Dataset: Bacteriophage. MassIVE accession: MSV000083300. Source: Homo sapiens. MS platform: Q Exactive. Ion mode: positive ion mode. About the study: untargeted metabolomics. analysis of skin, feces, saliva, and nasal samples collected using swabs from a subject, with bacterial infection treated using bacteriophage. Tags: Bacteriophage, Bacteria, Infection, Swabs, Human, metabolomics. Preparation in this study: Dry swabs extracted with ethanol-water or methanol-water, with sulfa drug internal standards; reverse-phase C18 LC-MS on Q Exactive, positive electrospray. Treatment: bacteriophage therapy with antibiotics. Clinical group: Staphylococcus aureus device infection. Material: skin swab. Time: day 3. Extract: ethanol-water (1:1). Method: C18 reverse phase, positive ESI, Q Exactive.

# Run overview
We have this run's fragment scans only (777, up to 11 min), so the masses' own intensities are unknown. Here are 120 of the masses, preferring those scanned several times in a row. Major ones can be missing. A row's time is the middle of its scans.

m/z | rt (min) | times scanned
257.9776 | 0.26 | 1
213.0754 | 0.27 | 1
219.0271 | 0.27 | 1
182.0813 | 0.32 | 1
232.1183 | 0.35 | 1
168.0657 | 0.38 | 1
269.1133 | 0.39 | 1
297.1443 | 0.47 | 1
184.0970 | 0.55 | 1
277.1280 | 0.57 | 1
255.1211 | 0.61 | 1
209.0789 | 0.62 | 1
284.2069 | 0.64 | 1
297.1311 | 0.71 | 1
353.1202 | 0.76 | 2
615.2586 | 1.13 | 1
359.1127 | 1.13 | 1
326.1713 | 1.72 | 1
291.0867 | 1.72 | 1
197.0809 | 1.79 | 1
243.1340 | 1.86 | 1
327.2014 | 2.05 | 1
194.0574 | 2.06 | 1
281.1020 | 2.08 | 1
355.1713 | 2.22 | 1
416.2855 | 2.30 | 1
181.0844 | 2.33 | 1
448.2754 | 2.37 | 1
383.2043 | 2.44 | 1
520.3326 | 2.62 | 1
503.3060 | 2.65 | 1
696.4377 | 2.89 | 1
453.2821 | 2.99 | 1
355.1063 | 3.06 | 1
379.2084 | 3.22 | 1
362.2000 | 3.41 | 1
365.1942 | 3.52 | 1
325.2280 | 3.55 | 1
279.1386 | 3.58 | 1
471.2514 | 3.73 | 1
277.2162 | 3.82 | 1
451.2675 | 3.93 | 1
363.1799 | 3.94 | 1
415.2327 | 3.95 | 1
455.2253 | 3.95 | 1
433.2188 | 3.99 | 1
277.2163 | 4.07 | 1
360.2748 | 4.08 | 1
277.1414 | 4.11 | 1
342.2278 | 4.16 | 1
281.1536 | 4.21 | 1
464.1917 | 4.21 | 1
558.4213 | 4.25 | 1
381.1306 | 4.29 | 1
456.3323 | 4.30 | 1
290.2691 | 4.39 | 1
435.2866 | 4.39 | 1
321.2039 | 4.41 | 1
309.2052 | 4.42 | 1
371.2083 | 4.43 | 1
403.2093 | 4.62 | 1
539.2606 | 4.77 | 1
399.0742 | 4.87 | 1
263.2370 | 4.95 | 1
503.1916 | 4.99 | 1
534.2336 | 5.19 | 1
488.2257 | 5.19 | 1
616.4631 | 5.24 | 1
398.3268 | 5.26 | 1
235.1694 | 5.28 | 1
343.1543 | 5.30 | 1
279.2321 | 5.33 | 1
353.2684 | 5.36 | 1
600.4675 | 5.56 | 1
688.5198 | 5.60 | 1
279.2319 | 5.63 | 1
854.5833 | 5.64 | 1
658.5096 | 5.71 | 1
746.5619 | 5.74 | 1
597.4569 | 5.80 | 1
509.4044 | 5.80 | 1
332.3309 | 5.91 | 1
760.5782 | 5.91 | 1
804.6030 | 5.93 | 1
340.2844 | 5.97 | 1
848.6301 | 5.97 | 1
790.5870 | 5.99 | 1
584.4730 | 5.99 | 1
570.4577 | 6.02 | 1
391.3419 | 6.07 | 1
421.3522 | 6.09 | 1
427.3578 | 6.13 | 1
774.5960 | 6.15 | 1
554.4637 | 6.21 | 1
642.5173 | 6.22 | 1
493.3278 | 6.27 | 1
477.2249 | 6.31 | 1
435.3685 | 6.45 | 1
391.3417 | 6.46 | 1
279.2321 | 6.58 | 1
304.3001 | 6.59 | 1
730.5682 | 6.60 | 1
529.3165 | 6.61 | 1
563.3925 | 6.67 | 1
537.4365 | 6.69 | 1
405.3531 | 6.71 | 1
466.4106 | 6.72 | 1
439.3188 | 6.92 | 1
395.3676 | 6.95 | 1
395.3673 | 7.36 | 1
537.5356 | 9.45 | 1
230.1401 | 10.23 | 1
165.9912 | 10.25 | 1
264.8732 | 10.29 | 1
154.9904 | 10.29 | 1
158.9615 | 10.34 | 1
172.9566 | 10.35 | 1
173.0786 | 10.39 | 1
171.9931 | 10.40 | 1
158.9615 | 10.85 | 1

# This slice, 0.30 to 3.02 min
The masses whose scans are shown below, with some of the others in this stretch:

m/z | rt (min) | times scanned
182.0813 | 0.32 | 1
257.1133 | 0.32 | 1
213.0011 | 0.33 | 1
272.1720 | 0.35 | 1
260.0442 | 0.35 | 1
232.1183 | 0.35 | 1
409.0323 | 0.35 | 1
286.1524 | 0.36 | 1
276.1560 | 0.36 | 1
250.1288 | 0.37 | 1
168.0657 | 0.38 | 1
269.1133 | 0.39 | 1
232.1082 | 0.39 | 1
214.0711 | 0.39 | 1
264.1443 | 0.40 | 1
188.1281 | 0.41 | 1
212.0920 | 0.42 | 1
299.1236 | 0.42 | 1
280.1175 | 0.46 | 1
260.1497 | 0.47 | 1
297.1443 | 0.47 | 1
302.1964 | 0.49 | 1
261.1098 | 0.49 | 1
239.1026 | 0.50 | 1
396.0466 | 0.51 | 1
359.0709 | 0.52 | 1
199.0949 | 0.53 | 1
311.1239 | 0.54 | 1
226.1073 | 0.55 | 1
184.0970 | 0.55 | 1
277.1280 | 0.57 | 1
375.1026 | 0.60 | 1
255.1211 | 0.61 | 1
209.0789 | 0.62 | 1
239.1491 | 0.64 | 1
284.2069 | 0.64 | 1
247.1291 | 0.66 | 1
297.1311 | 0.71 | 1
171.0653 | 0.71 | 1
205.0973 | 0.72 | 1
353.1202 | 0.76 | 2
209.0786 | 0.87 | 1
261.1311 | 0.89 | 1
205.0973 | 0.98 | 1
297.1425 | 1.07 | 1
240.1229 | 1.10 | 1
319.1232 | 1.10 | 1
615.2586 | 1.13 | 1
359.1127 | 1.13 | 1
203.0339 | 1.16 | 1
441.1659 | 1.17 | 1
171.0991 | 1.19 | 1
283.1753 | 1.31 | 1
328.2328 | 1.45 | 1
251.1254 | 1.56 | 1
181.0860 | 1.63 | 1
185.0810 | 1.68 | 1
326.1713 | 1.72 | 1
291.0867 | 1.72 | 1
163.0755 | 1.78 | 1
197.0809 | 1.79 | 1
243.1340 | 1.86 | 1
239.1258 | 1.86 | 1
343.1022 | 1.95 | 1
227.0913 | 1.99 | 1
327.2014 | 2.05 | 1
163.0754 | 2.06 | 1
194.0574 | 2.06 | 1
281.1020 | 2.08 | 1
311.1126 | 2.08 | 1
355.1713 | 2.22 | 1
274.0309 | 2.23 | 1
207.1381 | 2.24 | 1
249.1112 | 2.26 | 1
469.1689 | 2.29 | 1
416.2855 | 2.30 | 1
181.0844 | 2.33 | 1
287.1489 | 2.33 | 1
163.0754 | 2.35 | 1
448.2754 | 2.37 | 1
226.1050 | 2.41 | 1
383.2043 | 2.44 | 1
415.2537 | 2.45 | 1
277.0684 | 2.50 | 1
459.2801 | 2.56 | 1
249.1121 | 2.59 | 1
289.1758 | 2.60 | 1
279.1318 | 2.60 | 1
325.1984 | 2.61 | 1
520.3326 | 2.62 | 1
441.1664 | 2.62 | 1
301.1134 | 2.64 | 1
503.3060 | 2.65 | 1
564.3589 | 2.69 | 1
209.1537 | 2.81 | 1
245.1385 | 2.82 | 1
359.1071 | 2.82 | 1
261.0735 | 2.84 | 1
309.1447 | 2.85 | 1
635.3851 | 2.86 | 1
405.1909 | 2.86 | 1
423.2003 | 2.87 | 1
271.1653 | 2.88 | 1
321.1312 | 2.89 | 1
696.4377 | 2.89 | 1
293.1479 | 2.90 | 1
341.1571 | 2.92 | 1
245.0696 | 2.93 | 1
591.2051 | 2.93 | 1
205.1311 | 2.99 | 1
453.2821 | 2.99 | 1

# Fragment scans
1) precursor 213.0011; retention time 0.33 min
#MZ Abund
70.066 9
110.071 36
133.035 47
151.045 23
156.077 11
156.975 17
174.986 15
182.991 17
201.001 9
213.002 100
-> Losses from the precursor: CH2O to 182.991, HPO3 to 133.035. No formula scored well. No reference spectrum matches.

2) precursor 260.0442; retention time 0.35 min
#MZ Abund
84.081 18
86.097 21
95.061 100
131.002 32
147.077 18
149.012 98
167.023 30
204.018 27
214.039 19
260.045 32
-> Losses from the precursor: CH2O2 to 214.039, C5H7NO3 to 131.002. Low-mass fragments fit 95.061 C5H7N2+, 84.081 C5H10N+. No formula scored well. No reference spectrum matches.

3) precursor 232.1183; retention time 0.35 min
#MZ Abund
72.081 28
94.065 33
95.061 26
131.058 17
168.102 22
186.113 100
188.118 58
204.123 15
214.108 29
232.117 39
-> Likely formula C10H17NO5 ([M+H]+, ion C10H18NO5+). Confidence 0.87.
Chance of each structure for C10H17NO5 [M+H]+: CC(C)C(C(=O)O)N1CC(O)CC1C(=O)O, p=0.44 | CC(=O)CC(C)NC(CCC(=O)O)C(=O)O (in silico), p=0.03 | other, p=0.53
Peak formulas, by exact mass: 72.081 C4H10N+ | 94.065 C6H8N+ | 168.102 C9H14NO2+ (CH2O2 + H2O lost) | 186.113 C9H16NO3+ (CH2O2 lost) | 204.123 C9H18NO4+ (CO lost) | 214.108 C10H16NO4+ (H2O lost) | 232.117 C10H18NO5+ (precursor)

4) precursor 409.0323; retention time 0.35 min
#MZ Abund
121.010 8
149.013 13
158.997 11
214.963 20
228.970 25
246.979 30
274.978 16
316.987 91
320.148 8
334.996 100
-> Tentative composition C18H14ClO9+. Confidence 0.55.
Peak formulas, by exact mass: 334.996 C15H8ClO7+ (C3H6O2 lost)

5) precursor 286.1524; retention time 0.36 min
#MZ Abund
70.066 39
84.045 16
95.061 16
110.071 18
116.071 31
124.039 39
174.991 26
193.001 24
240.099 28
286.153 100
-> Low-mass fragments fit 124.039 C6H6NO2+, 116.071 C5H10NO2+, 110.071 C5H8N3+, 95.061 C5H7N2+, 84.045 C4H6NO+, 70.066 C4H8N+. No formula scored well. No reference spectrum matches.

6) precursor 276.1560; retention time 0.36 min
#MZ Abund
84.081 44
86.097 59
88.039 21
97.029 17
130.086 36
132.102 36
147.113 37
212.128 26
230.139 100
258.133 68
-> Losses from the precursor: C5H7NO3 to 147.113. Low-mass fragments fit 147.113 C6H15N2O2+, 132.102 C6H14NO2+, 130.086 C6H12NO2+, 97.029 C5H5O2+, 88.039 C3H6NO2+, 86.097 C5H12N+, 84.081 C5H10N+. No formula scored well. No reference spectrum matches.

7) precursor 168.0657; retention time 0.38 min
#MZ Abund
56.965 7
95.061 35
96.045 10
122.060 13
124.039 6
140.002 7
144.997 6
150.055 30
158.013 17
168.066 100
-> The ion is C8H10NO3+.

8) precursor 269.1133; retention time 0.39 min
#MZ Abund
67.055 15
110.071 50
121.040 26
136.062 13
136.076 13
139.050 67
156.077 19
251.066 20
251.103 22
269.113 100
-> Likely formula C12H16N2O5 ([M+H]+, ion C12H17N2O5+). Confidence 0.90.
Peak formulas, by exact mass: 67.055 C5H7+ | 121.040 C6H5N2O+ | 136.076 C8H10NO+ | 139.050 C6H7N2O2+ | 251.103 C12H15N2O4+ (H2O lost) | 269.113 C12H17N2O5+ (precursor)

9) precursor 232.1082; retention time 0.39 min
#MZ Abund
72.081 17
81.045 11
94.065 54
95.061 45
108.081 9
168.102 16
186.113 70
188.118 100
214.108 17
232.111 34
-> Likely formula C12H13N3O2 ([M+H]+, ion C12H14N3O2+). Confidence 0.77.
Peak formulas, by exact mass: 72.081 C4H10N+ | 81.045 C4H5N2+ | 94.065 C6H8N+ | 95.061 C5H7N2+ | 108.081 C7H10N+ | 188.118 C11H14N3+ (CO2 lost) | 232.111 C12H14N3O2+ (precursor)

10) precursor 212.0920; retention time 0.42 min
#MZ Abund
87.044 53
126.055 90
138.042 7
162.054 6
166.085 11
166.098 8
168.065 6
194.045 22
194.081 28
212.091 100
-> Likely formula C10H13NO4 ([M+H]+, ion C10H14NO4+). Confidence 0.86.
Chance of each structure for C10H13NO4 [M+H]+: 4-(3-hydroxy-2-methyl-4-oxo-1-pyridinyl)butanoic acid, Cc1c(O)c(=O)ccn1CCCC(=O)O, p=0.12 | 4-[5-hydroxy-2-(hydroxymethyl)pyridin-1-ium-1-yl]butanoate, O=C([O-])CCC[n+]1cc(O)ccc1CO, p=0.04 | other, p=0.84
Peak formulas, by exact mass: 87.044 C4H7O2+ | 126.055 C6H8NO2+ (C4H6O2 lost) | 162.054 C9H8NO2+ | 168.065 C8H10NO3+ (C2H4O lost) | 194.081 C10H12NO3+ (H2O lost) | 212.091 C10H14NO4+ (precursor)

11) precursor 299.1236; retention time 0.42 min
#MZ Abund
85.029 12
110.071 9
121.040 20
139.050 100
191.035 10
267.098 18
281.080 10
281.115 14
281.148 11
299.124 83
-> Tentative composition C13H19N2O6+. Confidence 0.54.
Peak formulas, by exact mass: 85.029 C4H5O2+ | 121.040 C6H5N2O+ | 139.050 C6H7N2O2+ | 191.035 C10H7O4+ | 267.098 C12H15N2O5+ (CH4O lost) | 299.124 C13H19N2O6+ (precursor)

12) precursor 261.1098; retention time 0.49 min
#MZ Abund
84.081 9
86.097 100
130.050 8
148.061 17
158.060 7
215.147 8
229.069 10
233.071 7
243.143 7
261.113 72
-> Low-mass fragments fit 148.061 C5H10NO4+, 130.050 C5H8NO3+, 86.097 C5H12N+, 84.081 C5H10N+. No formula scored well. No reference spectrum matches.

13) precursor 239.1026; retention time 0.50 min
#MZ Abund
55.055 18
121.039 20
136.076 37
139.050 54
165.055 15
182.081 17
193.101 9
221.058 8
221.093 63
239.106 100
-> Losses from the precursor: H2O to 221.093. Tentative formulas, best first: C11H15N2O4+ 0.96. If right, neutral C11H14N2O4, [M+H]+. Under C11H15N2O4+: fragment formulas: 221.093 C11H13N2O3+, 182.081 C9H12NO3+, 165.055 C9H9O3+, 139.050 C6H7N2O2+, 136.076 C8H10NO+, 121.039 C6H5N2O+, 55.055 C4H7+. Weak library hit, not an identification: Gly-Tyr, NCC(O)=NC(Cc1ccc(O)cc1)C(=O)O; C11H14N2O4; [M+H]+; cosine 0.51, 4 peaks.

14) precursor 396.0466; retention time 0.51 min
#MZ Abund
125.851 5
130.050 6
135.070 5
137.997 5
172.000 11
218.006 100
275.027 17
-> Low-mass fragments fit 130.050 C5H8NO3+. Tentative formulas, best first: C16H12F2N3O5S+ 0.22. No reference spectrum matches.

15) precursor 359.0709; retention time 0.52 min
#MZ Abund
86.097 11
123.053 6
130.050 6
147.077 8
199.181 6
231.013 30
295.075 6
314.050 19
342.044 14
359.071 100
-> Tentative composition C12H20N2NaO5S2+. This ion alone may not settle the call. Confidence 0.71.
Peak formulas, by exact mass: 86.097 C5H12N+ | 123.053 C4H8N2NaO+ | 130.050 C5H8NO3+ | 147.077 C5H11N2O3+ | 231.013 C7H12NaO3S2+ | 314.050 C11H17NNaO4S2+ (CH3NO lost) | 342.044 C12H17NNaO5S2+ (NH3 lost) | 359.071 C12H20N2NaO5S2+ (precursor)

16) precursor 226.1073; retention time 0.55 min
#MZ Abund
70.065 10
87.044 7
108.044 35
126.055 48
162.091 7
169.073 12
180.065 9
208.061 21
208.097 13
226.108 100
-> Likely formula C11H15NO4 ([M+H]+, ion C11H16NO4+). Confidence 0.79.
Peak formulas, by exact mass: 70.065 C4H8N+ | 87.044 C4H7O2+ | 108.044 C6H6NO+ | 126.055 C6H8NO2+ | 162.091 C10H12NO+ (CH2O2 + H2O lost) | 169.073 C8H11NO3+• | 180.065 C9H10NO3+ (C2H6O lost) | 208.097 C11H14NO3+ (H2O lost) | 226.108 C11H16NO4+ (precursor)

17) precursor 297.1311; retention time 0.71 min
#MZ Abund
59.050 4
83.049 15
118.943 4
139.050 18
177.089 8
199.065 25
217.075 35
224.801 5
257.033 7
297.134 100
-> Low-mass fragments fit 139.050 C6H7N2O2+, 83.049 C5H7O+, 59.050 C3H7O+. No formula scored well. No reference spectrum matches.

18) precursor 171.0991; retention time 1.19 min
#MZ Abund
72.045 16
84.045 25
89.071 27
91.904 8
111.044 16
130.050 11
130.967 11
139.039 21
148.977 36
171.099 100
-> Low-mass fragments fit 111.044 C6H7O2+. No formula scored well. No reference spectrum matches.

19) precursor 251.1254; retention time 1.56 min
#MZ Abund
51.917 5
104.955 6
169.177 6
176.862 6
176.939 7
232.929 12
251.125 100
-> Tentative composition C12H20NaO4+. May be an in-source fragment.

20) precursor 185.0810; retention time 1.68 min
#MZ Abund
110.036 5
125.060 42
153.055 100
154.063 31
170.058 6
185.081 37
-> 3,4,5-Trimethoxyphenol, C9H12O4, [M+H]+, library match (level 2). SMILES COc1cc(O)cc(OC)c1OC.
Peak formulas, by exact mass: 125.060 C7H9O2+ (C2H4O2 lost) | 153.055 C8H9O3+ (CH4O lost) | 154.063 C8H10O3+• | 185.081 C9H13O4+ (precursor)

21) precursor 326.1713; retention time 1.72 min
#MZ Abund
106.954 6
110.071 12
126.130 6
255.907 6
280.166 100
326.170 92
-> Likely formula C15H23N3O5 ([M+H]+, ion C15H24N3O5+). Confidence 0.79.
Chance of each structure for C15H23N3O5 [M+H]+: CCC1CCC2(CC1)NC(=O)N(CC(=O)NC(C)C(=O)O)C2=O, p=0.12 | CC(C)CC(NC(=O)CN1C(=O)NC(C)(C2CC2)C1=O)C(=O)O, p=0.03 | other, p=0.85
Peak formulas, by exact mass: 110.071 C5H8N3+ | 280.166 C14H22N3O3+ (CH2O2 lost) | 326.170 C15H24N3O5+ (precursor)

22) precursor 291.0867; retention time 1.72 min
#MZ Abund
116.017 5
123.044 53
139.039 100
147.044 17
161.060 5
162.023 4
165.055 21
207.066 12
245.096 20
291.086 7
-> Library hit: epicatechin; C15H14O6; [M+H]+; Oc1cc(O)c2c(c1)OC(c1ccc(O)c(O)c1)C(O)C2. Could also be 3`,4,4`,5,7-Pentahydroxyflavan (Oc1cc(O)c2c(c1)OC(c1ccc(O)c(O)c1)CC2O).
Peak formulas, by exact mass: 123.044 C7H7O2+ | 139.039 C7H7O3+ | 147.044 C9H7O2+ | 161.060 C10H9O2+ | 165.055 C9H9O3+ | 207.066 C11H11O4+ (C4H4O2 lost) | 291.086 C15H15O6+ (precursor)

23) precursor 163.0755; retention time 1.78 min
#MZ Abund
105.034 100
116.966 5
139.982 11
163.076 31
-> The ion is C10H11O2+. Confidence 1.00.
Chance of each structure for C10H10O2 [M+H]+: Allyl benzoate, C=CCOC(=O)c1ccccc1, p=0.40 | Benzoylacetone, CC(=O)CC(=O)c1ccccc1, p=0.17 | other, p=0.43
Peak formulas, by exact mass: 105.034 C7H5O+ (C3H6O lost) | 163.076 C10H11O2+ (precursor)

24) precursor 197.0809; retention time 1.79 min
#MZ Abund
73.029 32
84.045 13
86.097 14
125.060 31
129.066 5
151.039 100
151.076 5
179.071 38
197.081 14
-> Ion C10H13O4+; neutral C10H12O4, RDBE 5; structure open.
Peak formulas, by exact mass: 73.029 C3H5O2+ | 125.060 C7H9O2+ (C3H4O2 lost) | 151.039 C8H7O3+ (C2H6O lost) | 151.076 C9H11O2+ (CH2O2 lost) | 179.071 C10H11O3+ (H2O lost) | 197.081 C10H13O4+ (precursor)

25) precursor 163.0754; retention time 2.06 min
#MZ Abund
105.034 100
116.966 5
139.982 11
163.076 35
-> The ion is C10H11O2+. Confidence 1.00.
Chance of each structure for C10H10O2 [M+H]+: Allyl benzoate, C=CCOC(=O)c1ccccc1, p=0.40 | Benzoylacetone, CC(=O)CC(=O)c1ccccc1, p=0.17 | other, p=0.43
Peak formulas, by exact mass: 105.034 C7H5O+ (C3H6O lost) | 163.076 C10H11O2+ (precursor)

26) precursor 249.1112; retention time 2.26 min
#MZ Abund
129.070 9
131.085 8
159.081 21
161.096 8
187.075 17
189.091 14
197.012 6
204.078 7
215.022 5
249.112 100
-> The ion is C14H17O4+. Confidence 1.00.
Peak formulas, by exact mass: 129.070 C10H9+ | 131.085 C10H11+ | 159.081 C11H11O+ (C3H6O3 lost) | 161.096 C11H13O+ (C3H4O3 lost) | 187.075 C12H11O2+ (C2H6O2 lost) | 189.091 C12H13O2+ (C2H4O2 lost) | 204.078 C12H12O3+• | 249.112 C14H17O4+ (precursor)

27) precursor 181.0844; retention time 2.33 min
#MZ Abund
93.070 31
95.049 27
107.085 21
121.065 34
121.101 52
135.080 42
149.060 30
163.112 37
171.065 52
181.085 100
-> Low-mass fragments fit 135.080 C9H11O+, 121.101 C9H13+, 121.065 C8H9O+, 107.085 C8H11+, 95.049 C6H7O+, 93.070 C7H9+. No formula scored well. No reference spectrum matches.

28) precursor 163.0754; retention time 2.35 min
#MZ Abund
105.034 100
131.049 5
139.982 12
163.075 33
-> The ion is C10H11O2+. May be an in-source fragment. Confidence 1.00.
Peak formulas, by exact mass: 105.034 C7H5O+ (C3H6O lost) | 131.049 C9H7O+ (CH4O lost) | 163.075 C10H11O2+ (precursor)

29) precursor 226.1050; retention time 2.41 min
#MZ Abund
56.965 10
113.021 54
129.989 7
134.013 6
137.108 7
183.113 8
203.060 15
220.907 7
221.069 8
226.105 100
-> Tentative composition C9H17NNaO4+.

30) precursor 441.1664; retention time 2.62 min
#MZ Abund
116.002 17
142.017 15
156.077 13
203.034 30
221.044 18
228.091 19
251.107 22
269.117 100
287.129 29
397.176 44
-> Reads as calcium adduct ion (CaC16H33O11+). Confidence 0.67.

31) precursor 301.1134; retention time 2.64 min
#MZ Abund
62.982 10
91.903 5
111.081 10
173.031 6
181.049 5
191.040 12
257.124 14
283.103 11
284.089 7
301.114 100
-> Losses from the precursor: H2O to 283.103, CO2 to 257.124. No formula scored well. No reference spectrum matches.

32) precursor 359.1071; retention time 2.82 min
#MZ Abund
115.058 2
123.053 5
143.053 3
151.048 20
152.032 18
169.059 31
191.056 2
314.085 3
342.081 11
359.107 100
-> Likely formula C13H24N2O4S2 ([M+Na]+, ion C13H24N2NaO4S2+). Confidence 0.82. Class: Carboxylic acids and derivatives.
Peak formulas, by exact mass: 115.058 C6H11S+ | 123.053 C4H8N2NaO+ | 143.053 C7H11OS+ | 151.048 C5H8N2NaO2+ | 152.032 C5H7NNaO3+ | 169.059 C5H10N2NaO3+ | 191.056 C8H15OS2+ | 342.081 C13H21NNaO4S2+ (NH3 lost) | 359.107 C13H24N2NaO4S2+ (precursor)

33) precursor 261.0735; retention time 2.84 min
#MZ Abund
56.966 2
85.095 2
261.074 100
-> Tentative composition C12H14NaO5+. A better scan would help confirm this.

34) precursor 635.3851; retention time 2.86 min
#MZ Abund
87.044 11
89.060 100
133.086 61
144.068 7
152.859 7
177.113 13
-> Likely HO-PEG14-OH, OCCOCCOCCOCCOCCOCCOCCOCCOCCOCCOCCOCCOCCOCCO (C28H58O15, [M+H]+). Confidence 0.82.
Chance of each structure for C28H58O15 [M+H]+: HO-PEG14-OH, OCCOCCOCCOCCOCCOCCOCCOCCOCCOCCOCCOCCOCCOCCO, p=0.82 | other, p=0.18
Peak formulas, by exact mass: 87.044 C4H7O2+ | 89.060 C4H9O2+ (*CCOCCO) | 133.086 C6H13O3+ (*CCOCCOCCO) | 177.113 C8H17O4+ (*CCOCCOCCOCCO)

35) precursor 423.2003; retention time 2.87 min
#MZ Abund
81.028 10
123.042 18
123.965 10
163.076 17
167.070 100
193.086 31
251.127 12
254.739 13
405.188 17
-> Tentative composition C20H32NaO8+. A better scan would help confirm this. Confidence 0.71.
Peak formulas, by exact mass: 123.042 C5H8NaO2+ | 163.076 C10H11O2+ | 167.070 C9H11O3+ | 193.086 C11H13O3+ | 405.188 C20H30NaO7+ (H2O lost)

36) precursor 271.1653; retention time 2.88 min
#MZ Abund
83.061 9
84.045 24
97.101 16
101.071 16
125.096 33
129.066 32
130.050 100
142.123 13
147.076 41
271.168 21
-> Lipid FA 8:1 amide of glutamine (C13H22N2O4, [M+H]+), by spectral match.
Peak formulas, by exact mass: 83.061 C4H7N2+ | 84.045 C4H6NO+ | 97.101 C7H13+ | 101.071 C4H9N2O+ | 125.096 C8H13O+ | 129.066 C5H9N2O2+ | 130.050 C5H8NO3+ | 142.123 C8H16NO+ | 147.076 C5H11N2O3+ | 271.168 C13H23N2O4+ (precursor)

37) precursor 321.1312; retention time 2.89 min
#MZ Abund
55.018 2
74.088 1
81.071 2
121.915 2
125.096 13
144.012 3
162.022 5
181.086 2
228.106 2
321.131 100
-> Tentative composition C15H22NaO6+. A better scan would help confirm this. Confidence 0.75.
Peak formulas, by exact mass: 55.018 C3H3O+ | 81.071 C6H9+ | 125.096 C8H13O+ | 181.086 C10H13O3+ | 321.131 C15H22NaO6+ (precursor)

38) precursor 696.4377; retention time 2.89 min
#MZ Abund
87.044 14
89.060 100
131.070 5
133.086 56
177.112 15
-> Likely HO-PEG15-OH, OCCOCCOCCOCCOCCOCCOCCOCCOCCOCCOCCOCCOCCOCCOCCO (C30H62O16, [M+NH4]+). Confidence 0.89.
Chance of each structure for C30H62O16 [M+NH4]+: HO-PEG15-OH, OCCOCCOCCOCCOCCOCCOCCOCCOCCOCCOCCOCCOCCOCCOCCO, p=0.89 | other, p=0.11
Peak formulas, by exact mass: 87.044 C4H7O2+ | 89.060 C4H9O2+ (*CCOCCO) | 131.070 C6H11O3+ | 133.086 C6H13O3+ (*CCOCCOCCO) | 177.112 C8H17O4+ (*CCOCCOCCOCCO)

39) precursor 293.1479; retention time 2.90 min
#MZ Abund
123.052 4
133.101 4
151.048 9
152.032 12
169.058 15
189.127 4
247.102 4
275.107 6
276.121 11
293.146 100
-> Elutes with scan 36, and together they fit one molecule, C13H22N2O4, as [M+H]+ there and [M+Na]+ here. Going by this scan only: Losses from the precursor: NH3 to 276.121. Tentative formulas, best first: C13H22N2NaO4+ 0.17. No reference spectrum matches.

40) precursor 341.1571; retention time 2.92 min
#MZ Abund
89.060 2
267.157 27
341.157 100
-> Tentative composition C15H26NaO7+. Confidence 0.64.
Peak formulas, by exact mass: 89.060 C4H9O2+ | 267.157 C13H24NaO4+ (C2H2O3 lost) | 341.157 C15H26NaO7+ (precursor)

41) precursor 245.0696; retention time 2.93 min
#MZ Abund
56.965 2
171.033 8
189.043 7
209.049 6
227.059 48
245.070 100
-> Reads as metal adduct ion. Confidence 0.92.

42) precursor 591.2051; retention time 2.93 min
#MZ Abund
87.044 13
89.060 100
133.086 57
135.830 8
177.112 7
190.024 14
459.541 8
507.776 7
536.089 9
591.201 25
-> Tentatively COc1cc(C(=O)OCC2OC(OCC(CO)Oc3ccc(CCCO)cc3OC)C(O)C(O)C2O)ccc1O or a related isomer (C27H36O13, [M+Na]+). Confidence 0.52.
Peak formulas, by exact mass: 87.044 C4H7O2+ | 89.060 C4H9O2+ | 133.086 C6H13O3+ | 177.112 C8H17O4+ | 190.024 C8H7NaO4+• | 591.201 C27H36NaO13+ (precursor)

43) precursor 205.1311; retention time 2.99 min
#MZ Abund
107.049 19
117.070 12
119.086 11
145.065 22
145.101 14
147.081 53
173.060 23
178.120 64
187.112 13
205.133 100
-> Tentative composition C10H18N2NaO+. A better scan would help confirm this.

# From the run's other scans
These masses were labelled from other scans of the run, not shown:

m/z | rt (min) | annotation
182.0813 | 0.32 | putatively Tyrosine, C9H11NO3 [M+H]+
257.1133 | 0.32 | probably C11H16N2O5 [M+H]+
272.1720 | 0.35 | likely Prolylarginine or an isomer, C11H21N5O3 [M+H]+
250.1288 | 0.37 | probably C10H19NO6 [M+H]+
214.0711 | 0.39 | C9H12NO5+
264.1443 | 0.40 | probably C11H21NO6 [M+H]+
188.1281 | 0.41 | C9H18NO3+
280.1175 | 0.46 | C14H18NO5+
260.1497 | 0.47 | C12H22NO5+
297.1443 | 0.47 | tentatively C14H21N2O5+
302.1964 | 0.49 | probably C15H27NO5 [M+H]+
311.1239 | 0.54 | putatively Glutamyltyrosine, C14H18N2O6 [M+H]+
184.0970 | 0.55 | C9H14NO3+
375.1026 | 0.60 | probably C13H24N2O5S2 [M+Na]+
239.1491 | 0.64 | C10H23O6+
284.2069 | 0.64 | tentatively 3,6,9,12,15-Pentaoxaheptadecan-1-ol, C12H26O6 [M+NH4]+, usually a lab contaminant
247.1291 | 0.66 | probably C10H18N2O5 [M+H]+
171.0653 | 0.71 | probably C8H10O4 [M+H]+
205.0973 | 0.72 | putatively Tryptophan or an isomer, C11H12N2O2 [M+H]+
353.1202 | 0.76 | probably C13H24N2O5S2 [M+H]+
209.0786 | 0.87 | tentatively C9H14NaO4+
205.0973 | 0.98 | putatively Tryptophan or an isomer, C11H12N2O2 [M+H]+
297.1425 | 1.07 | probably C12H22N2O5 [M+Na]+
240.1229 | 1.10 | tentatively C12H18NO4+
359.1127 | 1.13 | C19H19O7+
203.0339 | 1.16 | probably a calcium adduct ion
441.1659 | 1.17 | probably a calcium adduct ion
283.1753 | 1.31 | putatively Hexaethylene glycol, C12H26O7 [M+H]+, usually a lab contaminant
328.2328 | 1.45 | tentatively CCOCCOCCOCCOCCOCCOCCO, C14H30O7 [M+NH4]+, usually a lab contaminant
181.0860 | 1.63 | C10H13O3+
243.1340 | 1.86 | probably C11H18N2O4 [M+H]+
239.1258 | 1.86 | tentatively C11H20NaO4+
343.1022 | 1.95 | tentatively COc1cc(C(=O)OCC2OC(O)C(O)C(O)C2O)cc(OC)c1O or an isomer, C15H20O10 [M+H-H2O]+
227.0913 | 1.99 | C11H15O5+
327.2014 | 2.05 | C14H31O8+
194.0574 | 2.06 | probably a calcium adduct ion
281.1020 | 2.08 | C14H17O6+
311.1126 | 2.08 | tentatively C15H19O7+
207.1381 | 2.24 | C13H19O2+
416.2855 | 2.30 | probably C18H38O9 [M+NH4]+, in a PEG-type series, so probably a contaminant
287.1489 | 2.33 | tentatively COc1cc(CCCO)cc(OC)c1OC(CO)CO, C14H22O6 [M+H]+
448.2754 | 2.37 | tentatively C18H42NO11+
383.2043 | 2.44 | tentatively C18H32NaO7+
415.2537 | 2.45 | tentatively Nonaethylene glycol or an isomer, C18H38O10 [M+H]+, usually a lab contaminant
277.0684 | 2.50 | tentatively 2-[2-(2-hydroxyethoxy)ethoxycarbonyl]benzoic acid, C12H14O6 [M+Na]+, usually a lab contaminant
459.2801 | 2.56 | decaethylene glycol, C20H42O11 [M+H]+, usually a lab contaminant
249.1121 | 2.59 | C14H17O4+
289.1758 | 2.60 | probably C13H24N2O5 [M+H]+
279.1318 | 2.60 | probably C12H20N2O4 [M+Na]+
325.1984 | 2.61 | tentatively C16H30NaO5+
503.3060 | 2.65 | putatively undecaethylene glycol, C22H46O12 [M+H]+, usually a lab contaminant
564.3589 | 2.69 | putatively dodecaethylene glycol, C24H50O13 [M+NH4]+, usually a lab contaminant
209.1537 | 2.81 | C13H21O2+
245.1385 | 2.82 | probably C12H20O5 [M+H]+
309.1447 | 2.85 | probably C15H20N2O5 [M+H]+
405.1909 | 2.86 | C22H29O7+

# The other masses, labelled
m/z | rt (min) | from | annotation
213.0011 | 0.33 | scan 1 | unknown
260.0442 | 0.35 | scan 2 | unknown
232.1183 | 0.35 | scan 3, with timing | probably [M+H-H2O]+ of the molecule that gives 250.1288 (C10H19NO6)
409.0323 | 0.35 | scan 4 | tentatively C18H14ClO9+
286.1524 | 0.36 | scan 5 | unknown
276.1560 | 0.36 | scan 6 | unknown
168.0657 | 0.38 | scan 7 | probably C8H10NO3+
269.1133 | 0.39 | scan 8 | probably C12H16N2O5 [M+H]+
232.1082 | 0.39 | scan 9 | probably C12H13N3O2 [M+H]+
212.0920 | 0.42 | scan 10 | probably C10H13NO4 [M+H]+
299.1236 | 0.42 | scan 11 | tentatively C13H19N2O6+
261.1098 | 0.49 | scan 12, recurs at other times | unknown (perhaps background, or a peak's tail)
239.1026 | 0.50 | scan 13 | unknown
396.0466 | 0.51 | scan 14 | unknown
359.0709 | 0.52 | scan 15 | tentatively C12H20N2NaO5S2+
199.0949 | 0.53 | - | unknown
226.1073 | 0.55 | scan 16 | probably C11H15NO4 [M+H]+
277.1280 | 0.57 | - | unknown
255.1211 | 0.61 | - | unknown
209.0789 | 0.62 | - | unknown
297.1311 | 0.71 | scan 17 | unknown
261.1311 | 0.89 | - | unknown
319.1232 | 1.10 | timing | probably [M+2Na-H]+ of the molecule that gives 297.1425 (C12H22N2O5)
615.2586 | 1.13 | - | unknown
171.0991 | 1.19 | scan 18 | unknown
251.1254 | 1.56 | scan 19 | tentatively C12H20NaO4+
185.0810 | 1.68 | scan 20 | putatively 3,4,5-Trimethoxyphenol, C9H12O4 [M+H]+
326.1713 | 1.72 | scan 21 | probably C15H23N3O5 [M+H]+
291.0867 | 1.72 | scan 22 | putatively epicatechin or an isomer, C15H14O6 [M+H]+
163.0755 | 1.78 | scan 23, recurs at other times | C10H11O2+ (perhaps background, or a peak's tail)
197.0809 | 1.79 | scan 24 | C10H13O4+
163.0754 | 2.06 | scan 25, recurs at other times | C10H11O2+ (perhaps background, or a peak's tail)
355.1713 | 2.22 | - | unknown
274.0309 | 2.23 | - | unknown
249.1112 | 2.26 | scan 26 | C14H17O4+
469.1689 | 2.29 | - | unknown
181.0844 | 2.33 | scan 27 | unknown
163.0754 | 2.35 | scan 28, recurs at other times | C10H11O2+ (perhaps background, or a peak's tail)
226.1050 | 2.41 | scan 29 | tentatively C9H17NNaO4+
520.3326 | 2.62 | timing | probably [M+NH4]+ of the molecule that gives 503.3060 (putatively undecaethylene glycol), usually a lab contaminant
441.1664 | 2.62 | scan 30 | probably a calcium adduct ion
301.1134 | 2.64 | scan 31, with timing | probably [M+2Na-H]+ of the molecule that gives 279.1318 (C12H20N2O4)
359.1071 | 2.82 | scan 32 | probably C13H24N2O4S2 [M+Na]+
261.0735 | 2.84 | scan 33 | tentatively C12H14NaO5+
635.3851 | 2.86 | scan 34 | likely HO-PEG14-OH, C28H58O15 [M+H]+, usually a lab contaminant
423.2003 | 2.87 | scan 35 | tentatively C20H32NaO8+
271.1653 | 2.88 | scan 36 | putatively FA 8:1 amide of glutamine, C13H22N2O4 [M+H]+
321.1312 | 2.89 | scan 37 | tentatively C15H22NaO6+
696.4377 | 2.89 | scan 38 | likely HO-PEG15-OH, C30H62O16 [M+NH4]+, usually a lab contaminant
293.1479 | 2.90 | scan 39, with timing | probably [M+Na]+ of the molecule that gives 271.1653 (putatively FA 8:1 amide of glutamine)
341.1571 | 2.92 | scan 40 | tentatively C15H26NaO7+
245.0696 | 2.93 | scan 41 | probably a metal adduct ion
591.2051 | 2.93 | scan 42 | tentatively COc1cc(C(=O)OCC2OC(OCC(CO)Oc3ccc(CCCO)cc3OC)C(O)C(O)C2O)ccc1O or an isomer, C27H36O13 [M+Na]+
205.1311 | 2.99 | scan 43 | tentatively C10H18N2NaO+
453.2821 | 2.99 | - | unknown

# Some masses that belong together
- At 0.37 min, 2 masses probably come from one molecule, C10H19NO6: 250.1288 [M+H]+ and 232.1183 [M+H-H2O]+.
- At 1.07 min, 2 masses probably come from one molecule, C12H22N2O5: 297.1425 [M+Na]+ and 319.1232 [M+2Na-H]+.
- At 2.60 min, 2 masses probably come from one molecule, C12H20N2O4: 279.1318 [M+Na]+ and 301.1134 [M+2Na-H]+.
- At 2.65 min, 2 masses probably come from one molecule, putatively undecaethylene glycol (C22H46O12), usually a lab contaminant: 503.3060 [M+H]+ and 520.3326 [M+NH4]+.
- At 2.88 min, 2 masses probably come from one molecule, putatively FA 8:1 amide of glutamine (C13H22N2O4): 271.1653 [M+H]+ and 293.1479 [M+Na]+.